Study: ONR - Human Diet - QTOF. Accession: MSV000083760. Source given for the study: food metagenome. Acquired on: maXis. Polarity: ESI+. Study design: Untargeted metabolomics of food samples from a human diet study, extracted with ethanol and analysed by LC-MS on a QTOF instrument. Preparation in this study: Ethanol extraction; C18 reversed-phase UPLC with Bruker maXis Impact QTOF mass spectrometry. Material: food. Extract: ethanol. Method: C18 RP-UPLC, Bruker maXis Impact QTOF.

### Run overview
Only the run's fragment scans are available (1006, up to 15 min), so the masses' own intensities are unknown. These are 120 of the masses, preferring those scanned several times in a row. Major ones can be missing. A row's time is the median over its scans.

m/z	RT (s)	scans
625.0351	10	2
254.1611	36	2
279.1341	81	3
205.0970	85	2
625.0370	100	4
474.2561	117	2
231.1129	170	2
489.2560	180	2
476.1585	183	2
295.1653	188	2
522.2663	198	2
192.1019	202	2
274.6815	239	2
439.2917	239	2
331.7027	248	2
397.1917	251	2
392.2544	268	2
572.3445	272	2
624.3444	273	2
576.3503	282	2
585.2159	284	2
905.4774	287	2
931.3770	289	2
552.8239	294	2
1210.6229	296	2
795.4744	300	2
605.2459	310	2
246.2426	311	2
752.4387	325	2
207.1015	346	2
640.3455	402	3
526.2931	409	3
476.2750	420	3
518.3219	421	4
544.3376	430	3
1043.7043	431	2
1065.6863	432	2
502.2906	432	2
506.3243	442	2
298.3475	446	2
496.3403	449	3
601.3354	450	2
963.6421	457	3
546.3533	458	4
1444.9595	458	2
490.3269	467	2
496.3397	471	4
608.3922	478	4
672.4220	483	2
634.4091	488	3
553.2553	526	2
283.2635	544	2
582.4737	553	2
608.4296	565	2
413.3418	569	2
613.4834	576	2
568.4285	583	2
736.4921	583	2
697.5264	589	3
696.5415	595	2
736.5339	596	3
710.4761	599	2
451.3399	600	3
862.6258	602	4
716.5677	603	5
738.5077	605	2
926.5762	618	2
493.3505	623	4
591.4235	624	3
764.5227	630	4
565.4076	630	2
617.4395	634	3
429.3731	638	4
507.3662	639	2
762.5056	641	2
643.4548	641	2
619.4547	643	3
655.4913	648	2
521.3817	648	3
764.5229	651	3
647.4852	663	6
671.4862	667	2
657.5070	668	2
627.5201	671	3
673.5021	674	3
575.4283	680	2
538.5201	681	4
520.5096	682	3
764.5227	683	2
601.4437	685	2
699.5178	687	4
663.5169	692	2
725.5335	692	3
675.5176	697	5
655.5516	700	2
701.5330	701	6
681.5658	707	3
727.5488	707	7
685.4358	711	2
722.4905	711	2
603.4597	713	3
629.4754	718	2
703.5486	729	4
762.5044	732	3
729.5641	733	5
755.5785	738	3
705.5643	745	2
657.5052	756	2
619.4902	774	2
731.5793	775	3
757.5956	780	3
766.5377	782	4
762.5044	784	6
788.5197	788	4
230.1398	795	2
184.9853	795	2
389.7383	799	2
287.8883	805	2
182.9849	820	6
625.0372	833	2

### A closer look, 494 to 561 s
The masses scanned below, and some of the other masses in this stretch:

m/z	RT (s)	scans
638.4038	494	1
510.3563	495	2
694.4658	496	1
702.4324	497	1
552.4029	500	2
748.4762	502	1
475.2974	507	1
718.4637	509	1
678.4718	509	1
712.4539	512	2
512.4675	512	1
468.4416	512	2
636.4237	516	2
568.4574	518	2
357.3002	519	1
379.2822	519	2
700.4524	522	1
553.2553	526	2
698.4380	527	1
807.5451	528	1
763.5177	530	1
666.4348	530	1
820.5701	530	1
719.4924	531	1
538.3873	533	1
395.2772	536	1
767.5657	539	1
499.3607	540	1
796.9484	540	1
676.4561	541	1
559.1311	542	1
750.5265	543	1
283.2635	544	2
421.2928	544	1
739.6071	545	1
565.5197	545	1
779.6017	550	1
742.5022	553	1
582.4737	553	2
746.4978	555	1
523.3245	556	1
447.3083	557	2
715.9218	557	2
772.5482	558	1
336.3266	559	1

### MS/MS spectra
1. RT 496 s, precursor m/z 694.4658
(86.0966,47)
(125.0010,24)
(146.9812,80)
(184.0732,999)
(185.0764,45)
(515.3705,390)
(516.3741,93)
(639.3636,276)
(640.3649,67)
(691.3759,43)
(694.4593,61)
Probably PC 27:1;O2, C35H68NO10P, as [M+H]+. (p = 0.76).
Annotated peaks: 694.4593 C35H69NO10P+ precursor | 515.3705 C25H56O8P+ loss of C10H13NO2 | 184.0732 C5H15NO4P+ | 86.0966 C5H12N+

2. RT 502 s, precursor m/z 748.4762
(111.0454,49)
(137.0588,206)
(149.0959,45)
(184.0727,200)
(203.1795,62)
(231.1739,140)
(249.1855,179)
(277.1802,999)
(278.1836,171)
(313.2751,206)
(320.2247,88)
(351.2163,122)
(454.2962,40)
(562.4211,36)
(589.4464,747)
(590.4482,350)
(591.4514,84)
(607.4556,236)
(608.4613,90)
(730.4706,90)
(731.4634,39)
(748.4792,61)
Ion formula probably C38H71NO11P+. (p = 0.59).
Annotated peaks: 748.4792 C38H71NO11P+ precursor | 607.4556 C36H63O7+ loss of C2H8NO4P | 589.4464 C36H61O6+ | 351.2163 C20H31O5+ | 277.1802 C17H25O3+ | 249.1855 C16H25O2+ | 231.1739 C16H23O+ | 203.1795 C15H23+ | 184.0727 C5H15NO4P+ | 149.0959 C10H13O+ | 137.0588 C8H9O2+

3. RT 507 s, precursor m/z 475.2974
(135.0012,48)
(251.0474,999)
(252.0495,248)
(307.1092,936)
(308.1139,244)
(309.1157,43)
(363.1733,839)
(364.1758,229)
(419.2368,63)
Likely formula C28H43O4P ([M+H]+, ion C28H44O4P+). (p = 0.90). Class: Organic phosphoric acids and derivatives.
Annotated peaks: 307.1092 C16H20O4P+ loss of C12H24 | 251.0474 C12H12O4P+

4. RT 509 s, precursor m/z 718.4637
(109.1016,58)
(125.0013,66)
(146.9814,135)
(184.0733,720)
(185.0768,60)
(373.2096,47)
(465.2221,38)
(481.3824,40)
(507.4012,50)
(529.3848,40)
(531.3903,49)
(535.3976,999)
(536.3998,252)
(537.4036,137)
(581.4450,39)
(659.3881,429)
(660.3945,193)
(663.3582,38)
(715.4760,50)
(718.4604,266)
[M+Na]+ of C35H70NO10P; a weak lead is CCCCCCCCCCCCCCCC(=O)OCC(COP(=O)(O)OCC[N+](C)(C)C)OC(=O)CCCCCCCC(OC)OC or something close to it. (p = 0.54). Class: Glycerophospholipids.
Annotated peaks: 718.4604 C35H70NNaO10P+ precursor | 659.3881 C32H61NaO10P+ loss of C3H9N | 529.3848 C26H58O8P+ loss of C9H12NNaO2 | 507.4012 C29H56NaO5+ | 146.9814 C2H5NaO4P+ | 109.1016 C8H13+

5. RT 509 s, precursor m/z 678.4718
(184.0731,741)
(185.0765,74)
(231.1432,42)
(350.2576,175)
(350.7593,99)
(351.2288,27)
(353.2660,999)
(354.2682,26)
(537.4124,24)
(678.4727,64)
The ion is C35H69NO9P+.

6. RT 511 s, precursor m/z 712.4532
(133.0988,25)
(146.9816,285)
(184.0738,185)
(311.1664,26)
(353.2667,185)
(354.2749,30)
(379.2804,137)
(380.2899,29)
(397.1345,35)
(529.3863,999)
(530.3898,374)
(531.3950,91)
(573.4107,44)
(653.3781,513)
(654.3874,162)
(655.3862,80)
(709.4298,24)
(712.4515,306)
A weak lead: PC 28:2;O, C36H68NO9P, [M+Na]+. This ion alone may not settle the call. (p = 0.65).
Annotated peaks: 712.4515 C36H68NNaO9P+ precursor | 654.3874 C33H60NaO9P+• | 653.3781 C33H59NaO9P+ loss of C3H9N | 353.2667 C19H38NaO4+ | 146.9816 C2H5NaO4P+

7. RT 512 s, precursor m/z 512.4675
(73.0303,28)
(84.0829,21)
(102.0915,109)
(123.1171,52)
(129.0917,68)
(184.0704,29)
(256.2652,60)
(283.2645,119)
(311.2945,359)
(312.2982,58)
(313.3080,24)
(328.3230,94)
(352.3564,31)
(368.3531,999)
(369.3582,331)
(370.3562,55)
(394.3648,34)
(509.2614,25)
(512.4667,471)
Ion formula probably C31H62NO4+. (p = 0.66).
Annotated peaks: 512.4667 C31H62NO4+ precursor | 368.3531 C23H46NO2+ loss of C8H16O2 | 311.2945 C20H39O2+ | 129.0917 C7H13O2+ | 123.1171 C9H15+ | 102.0915 C5H12NO+

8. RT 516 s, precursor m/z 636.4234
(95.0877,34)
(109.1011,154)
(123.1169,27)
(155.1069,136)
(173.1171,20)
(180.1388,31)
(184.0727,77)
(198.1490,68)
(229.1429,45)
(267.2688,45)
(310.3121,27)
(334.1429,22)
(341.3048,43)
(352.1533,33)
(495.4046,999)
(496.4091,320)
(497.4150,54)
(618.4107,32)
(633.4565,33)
The ion is C32H63NO9P+. (p = 1.00). Class: Glycerophospholipids.
Annotated peaks: 495.4046 C30H55O5+ loss of C2H8NO4P | 341.3048 C21H41O3+ | 267.2688 C18H35O+ | 229.1429 C12H21O4+ | 198.1490 C11H20NO2+ | 184.0727 C5H15NO4P+ | 155.1069 C9H15O2+ | 109.1011 C8H13+

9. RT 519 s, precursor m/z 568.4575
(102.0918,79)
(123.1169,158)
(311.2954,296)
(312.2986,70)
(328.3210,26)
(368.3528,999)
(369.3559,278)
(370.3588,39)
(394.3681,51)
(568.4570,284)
Likely formula C33H61NO6 ([M+H]+, ion C33H62NO6+). (p = 0.85).
Candidates for C33H61NO6 [M+H]+, with the chance of each: CCCCCCCCCCCCCCCCCC(=O)OCCN1C(C)(C)CC(OC(=O)CCC(=O)O)CC1(C)C (in silico): 21% | other: 79%
Annotated peaks: 568.4570 C33H62NO6+ precursor | 394.3681 C25H48NO2+ loss of C8H14O4 | 368.3528 C23H46NO2+ | 311.2954 C20H39O2+ | 123.1169 C9H15+ | 102.0918 C5H12NO+

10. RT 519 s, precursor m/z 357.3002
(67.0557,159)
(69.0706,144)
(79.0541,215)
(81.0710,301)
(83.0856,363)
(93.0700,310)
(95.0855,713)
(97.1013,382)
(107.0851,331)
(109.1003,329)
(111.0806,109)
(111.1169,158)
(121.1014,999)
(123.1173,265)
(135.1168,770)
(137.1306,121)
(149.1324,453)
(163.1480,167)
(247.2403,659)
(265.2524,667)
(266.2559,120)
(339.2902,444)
MG 18:1, C21H40O4, [M+H]+ (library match). Belongs to monoacylglycerol.
Annotated peaks: 339.2902 C21H39O3+ loss of H2O | 265.2524 C18H33O+ loss of C3H8O3 | 163.1480 C12H19+ | 149.1324 C11H17+ | 135.1168 C10H15+ | 123.1173 C9H15+ | 121.1014 C9H13+ | 111.1169 C8H15+ | 111.0806 C7H11O+ | 109.1003 C8H13+ | 107.0851 C8H11+ | 97.1013 C7H13+ | 95.0855 C7H11+ | 93.0700 C7H9+ | 83.0856 C6H11+ | 79.0541 C6H7+

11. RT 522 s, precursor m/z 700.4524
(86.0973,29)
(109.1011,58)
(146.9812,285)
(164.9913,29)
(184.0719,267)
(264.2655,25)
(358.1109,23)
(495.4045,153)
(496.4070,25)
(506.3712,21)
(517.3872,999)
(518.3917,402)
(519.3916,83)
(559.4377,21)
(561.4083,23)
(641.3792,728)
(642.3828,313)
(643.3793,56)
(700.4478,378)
Likely formula C35H68NO9P ([M+Na]+, ion C35H68NNaO9P+). (p = 0.97). Class: Glycerophospholipids.
Annotated peaks: 700.4478 C35H68NNaO9P+ precursor | 641.3792 C32H59NaO9P+ loss of C3H9N | 495.4045 C30H55O5+ | 146.9812 C2H5NaO4P+ | 109.1011 C8H13+

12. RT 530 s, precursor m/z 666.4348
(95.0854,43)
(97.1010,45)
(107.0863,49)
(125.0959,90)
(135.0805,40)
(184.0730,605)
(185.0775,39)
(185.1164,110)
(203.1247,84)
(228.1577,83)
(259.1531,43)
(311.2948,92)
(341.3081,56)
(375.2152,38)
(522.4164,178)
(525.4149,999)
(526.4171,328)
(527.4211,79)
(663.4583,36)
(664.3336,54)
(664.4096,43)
The ion is C33H65NO10P+. (p = 0.98). Class: Glycerophospholipids.
Annotated peaks: 525.4149 C31H57O6+ loss of C2H8NO4P | 522.4164 C31H56NO5+ | 311.2948 C20H39O2+ | 259.1531 C13H23O5+ | 185.1164 C10H17O3+ | 184.0730 C5H15NO4P+ | 135.0805 C9H11O+ | 125.0959 C8H13O+ | 107.0863 C8H11+ | 97.1010 C7H13+ | 95.0854 C7H11+

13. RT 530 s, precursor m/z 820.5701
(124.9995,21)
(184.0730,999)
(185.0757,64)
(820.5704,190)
Ion formula probably C43H83NO11P+. (p = 0.63). Class: Glycerophospholipids.
Annotated peaks: 820.5704 C43H83NO11P+ precursor | 184.0730 C5H15NO4P+

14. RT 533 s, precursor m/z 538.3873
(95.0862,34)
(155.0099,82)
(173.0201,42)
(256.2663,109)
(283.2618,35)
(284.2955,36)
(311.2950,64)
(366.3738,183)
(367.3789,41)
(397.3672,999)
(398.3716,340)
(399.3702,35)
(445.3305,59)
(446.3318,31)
Fragments are those of a lysophosphatidylethanolamine. Mass fits LPE 22:0, C27H56NO7P, as [M+H]+. Branching and the place of the chain on the backbone are not determined.
Annotated peaks: 397.3672 C25H49O3+ loss of C2H8NO4P | 366.3738 C24H48NO+ loss of C3H9O6P | 311.2950 C20H39O2+ | 173.0201 C3H10O6P+ | 155.0099 C3H8O5P+

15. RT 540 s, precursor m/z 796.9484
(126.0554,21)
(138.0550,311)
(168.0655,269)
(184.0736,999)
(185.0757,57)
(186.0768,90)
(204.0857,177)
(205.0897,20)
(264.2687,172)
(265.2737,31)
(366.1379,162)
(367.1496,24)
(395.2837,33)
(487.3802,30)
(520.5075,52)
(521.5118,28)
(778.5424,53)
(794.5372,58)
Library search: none. No formula scored well. By mass alone: 168.0655 C8H10NO3+, 138.0550 C7H8NO2+.

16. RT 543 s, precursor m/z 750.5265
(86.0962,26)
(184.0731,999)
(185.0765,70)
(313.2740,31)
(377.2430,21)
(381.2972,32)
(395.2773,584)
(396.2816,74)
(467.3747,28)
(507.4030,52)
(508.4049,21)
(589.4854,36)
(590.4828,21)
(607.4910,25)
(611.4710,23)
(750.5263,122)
A weak lead: PC 31:1;O2, C39H77NO10P, [M]+. (p = 0.59).
Annotated peaks: 750.5263 C39H77NO10P+ precursor | 507.4030 C31H55O5+ | 184.0731 C5H15NO4P+

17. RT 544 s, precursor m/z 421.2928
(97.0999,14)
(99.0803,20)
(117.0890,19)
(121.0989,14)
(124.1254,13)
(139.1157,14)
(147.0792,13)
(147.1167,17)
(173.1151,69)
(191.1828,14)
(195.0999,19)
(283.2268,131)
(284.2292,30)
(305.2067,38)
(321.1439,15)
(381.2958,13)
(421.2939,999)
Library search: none. No formula scored well. By mass alone: 147.1167 C11H15+, 99.0803 C6H11O+.

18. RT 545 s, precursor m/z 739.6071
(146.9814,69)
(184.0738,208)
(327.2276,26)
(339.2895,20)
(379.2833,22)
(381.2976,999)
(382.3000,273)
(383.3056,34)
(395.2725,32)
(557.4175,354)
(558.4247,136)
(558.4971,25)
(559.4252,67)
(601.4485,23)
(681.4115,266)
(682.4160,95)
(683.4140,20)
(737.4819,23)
Ion formula probably C42H84NaO8+. This scan alone may not settle the call. (p = 0.86).
Annotated peaks: 381.2976 C21H42NaO4+

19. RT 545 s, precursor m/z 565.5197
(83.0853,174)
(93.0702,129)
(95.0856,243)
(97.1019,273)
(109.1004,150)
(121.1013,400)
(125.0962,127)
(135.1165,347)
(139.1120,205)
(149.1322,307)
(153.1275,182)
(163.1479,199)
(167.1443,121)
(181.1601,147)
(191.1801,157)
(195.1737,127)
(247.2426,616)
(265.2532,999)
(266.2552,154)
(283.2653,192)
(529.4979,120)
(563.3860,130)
The ion is C36H69O4+. (p = 1.00). Class: Fatty Acyls.
Annotated peaks: 529.4979 C36H65O2+ loss of 2 H2O | 265.2532 C18H33O+ | 247.2426 C18H31+ | 195.1737 C13H23O+ | 191.1801 C14H23+ | 163.1479 C12H19+ | 153.1275 C10H17O+ | 149.1322 C11H17+ | 139.1120 C9H15O+ | 135.1165 C10H15+ | 125.0962 C8H13O+ | 121.1013 C9H13+ | 109.1004 C8H13+ | 97.1019 C7H13+ | 95.0856 C7H11+ | 93.0702 C7H9+ | 83.0853 C6H11+

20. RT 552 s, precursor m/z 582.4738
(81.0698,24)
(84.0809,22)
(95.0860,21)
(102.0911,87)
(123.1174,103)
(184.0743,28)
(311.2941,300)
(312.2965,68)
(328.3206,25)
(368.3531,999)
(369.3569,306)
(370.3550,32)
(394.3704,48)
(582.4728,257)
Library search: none. No formula scored well. By mass alone: 123.1174 C9H15+, 102.0911 C5H12NO+.

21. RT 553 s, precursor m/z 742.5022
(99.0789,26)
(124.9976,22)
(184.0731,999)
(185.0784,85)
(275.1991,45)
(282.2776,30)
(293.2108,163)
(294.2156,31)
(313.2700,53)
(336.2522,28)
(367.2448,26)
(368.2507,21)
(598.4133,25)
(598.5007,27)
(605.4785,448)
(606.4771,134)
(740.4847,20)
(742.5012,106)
A weak lead: PC 32:4;O, C40H72NO9P, [M+H]+. (p = 0.66).
Annotated peaks: 742.5012 C40H73NO9P+ precursor | 606.4771 C37H67O4P+• | 605.4785 C37H65O6+ loss of C3H8NO3P | 293.2108 C18H29O3+ | 184.0731 C5H15NO4P+

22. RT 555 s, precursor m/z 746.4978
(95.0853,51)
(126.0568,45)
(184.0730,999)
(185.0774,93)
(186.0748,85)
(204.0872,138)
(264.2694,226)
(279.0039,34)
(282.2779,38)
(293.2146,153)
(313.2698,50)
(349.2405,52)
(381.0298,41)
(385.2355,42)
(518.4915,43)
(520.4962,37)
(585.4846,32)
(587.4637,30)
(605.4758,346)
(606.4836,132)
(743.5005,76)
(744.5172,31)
Ion formula probably C39H73NO10P+. (p = 0.84). Class: Glycerophospholipids.
Annotated peaks: 606.4836 C33H69NO6P+ loss of C6H4O4 | 605.4758 C37H65O6+ loss of C2H8NO4P | 518.4915 C34H64NO2+ | 385.2355 C17H38O7P+ | 293.2146 C21H27N+• | 264.2694 C18H34N+ | 204.0872 C8H14NO5+ | 184.0730 C5H15NO4P+ | 95.0853 C7H11+

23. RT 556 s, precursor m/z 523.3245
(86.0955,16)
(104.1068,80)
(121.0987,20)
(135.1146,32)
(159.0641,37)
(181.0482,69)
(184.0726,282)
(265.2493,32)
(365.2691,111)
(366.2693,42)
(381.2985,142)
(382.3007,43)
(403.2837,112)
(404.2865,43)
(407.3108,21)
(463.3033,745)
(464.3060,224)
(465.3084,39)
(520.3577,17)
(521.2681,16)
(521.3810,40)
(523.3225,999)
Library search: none. No formula scored well. Precursor loses C2H4O2 to 463.3033. By mass alone: 104.1068 C5H14NO+.

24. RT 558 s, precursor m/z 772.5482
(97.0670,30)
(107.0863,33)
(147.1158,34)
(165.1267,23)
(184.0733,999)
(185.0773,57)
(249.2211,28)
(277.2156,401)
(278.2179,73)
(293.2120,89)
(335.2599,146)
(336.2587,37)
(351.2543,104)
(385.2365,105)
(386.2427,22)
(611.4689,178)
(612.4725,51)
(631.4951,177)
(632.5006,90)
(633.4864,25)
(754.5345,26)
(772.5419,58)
Probably PC 34:3;O, C42H78NO9P, as [M+H]+. (p = 0.76).
Annotated peaks: 772.5419 C42H79NO9P+ precursor | 632.5006 C35H71NO6P+ loss of C7H8O3 | 631.4951 C39H67O6+ | 611.4689 C39H63O5+ | 385.2365 C24H33O4+ | 351.2543 C21H35O4+ | 335.2599 C24H33N+• | 293.2120 C18H29O3+ | 277.2156 C18H29O2+ | 184.0733 C5H15NO4P+

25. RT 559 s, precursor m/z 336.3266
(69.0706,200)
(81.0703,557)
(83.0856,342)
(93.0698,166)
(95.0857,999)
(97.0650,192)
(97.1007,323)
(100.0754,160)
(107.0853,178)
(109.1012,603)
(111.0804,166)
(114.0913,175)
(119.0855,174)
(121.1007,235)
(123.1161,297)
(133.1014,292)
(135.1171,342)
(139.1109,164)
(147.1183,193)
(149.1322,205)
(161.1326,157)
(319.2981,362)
Likely formula C22H41NO ([M+H]+, ion C22H42NO+). (p = 0.94).
Annotated peaks: 161.1326 C12H17+ | 149.1322 C11H17+ loss of C11H25NO | 139.1109 C9H15O+ loss of C13H27N | 135.1171 C10H15+ | 133.1014 C10H13+ | 123.1161 C9H15+ | 121.1007 C9H13+ | 119.0855 C9H11+ | 114.0913 C6H12NO+ | 111.0804 C7H11O+ | 109.1012 C8H13+ | 107.0853 C8H11+ | 100.0754 C5H10NO+ | 97.1007 C7H13+ | 97.0650 C6H9O+ | 95.0857 C7H11+ | 93.0698 C7H9+ | 83.0856 C6H11+ | 81.0703 C6H9+ | 69.0706 C5H9+

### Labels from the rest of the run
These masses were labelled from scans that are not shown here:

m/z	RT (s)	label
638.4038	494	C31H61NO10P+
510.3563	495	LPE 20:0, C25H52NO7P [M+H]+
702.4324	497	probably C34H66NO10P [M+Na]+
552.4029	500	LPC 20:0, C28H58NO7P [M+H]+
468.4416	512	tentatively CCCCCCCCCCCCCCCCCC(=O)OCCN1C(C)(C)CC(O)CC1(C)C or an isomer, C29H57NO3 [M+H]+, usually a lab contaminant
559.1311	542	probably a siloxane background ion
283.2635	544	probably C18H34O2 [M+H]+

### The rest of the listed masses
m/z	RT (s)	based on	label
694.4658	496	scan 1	likely PC 27:1;O2, C35H68NO10P [M+H]+
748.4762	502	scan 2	tentatively C38H71NO11P+
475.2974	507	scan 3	probably C28H43O4P [M+H]+
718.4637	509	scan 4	tentatively CCCCCCCCCCCCCCCC(=O)OCC(COP(=O)(O)OCC[N+](C)(C)C)OC(=O)CCCCCCCC(OC)OC or an isomer, C35H70NO10P [M+Na]+
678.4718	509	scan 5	probably C35H69NO9P+
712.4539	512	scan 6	tentatively PC 28:2;O, C36H68NO9P [M+Na]+
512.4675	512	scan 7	tentatively C31H62NO4+
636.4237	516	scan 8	C32H63NO9P+
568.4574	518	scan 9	probably C33H61NO6 [M+H]+
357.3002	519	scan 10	putatively MG 18:1, C21H40O4 [M+H]+
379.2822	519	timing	probably [M+Na]+ of the molecule that gives 357.3002 (putatively MG 18:1)
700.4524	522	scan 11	probably C35H68NO9P [M+Na]+
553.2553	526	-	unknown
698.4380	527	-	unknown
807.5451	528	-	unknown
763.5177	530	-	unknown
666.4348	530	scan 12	C33H65NO10P+
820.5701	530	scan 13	tentatively C43H83NO11P+
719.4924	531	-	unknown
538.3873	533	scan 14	LPE 22:0, C27H56NO7P [M+H]+
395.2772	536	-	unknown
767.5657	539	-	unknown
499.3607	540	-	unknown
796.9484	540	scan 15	unknown
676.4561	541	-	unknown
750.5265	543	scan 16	tentatively PC 31:1;O2, C39H77NO10P [M]+
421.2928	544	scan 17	unknown
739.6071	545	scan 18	tentatively C42H84NaO8+
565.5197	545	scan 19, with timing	probably [2M+H]+ of the molecule that gives 283.2635 (C18H34O2)
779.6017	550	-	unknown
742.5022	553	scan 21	tentatively PC 32:4;O, C40H72NO9P [M+H]+
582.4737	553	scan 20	unknown
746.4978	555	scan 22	tentatively C39H73NO10P+
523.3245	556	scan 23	unknown
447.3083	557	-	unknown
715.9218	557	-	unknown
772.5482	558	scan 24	likely PC 34:3;O, C42H78NO9P [M+H]+
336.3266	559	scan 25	probably C22H41NO [M+H]+

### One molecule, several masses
- At 519 s, 2 masses probably come from one molecule, putatively MG 18:1 (C21H40O4): 357.3002 [M+H]+ and 379.2822 [M+Na]+.
- At 544 s, 2 masses probably come from one molecule, C18H34O2: 283.2635 [M+H]+ and 565.5197 [2M+H]+.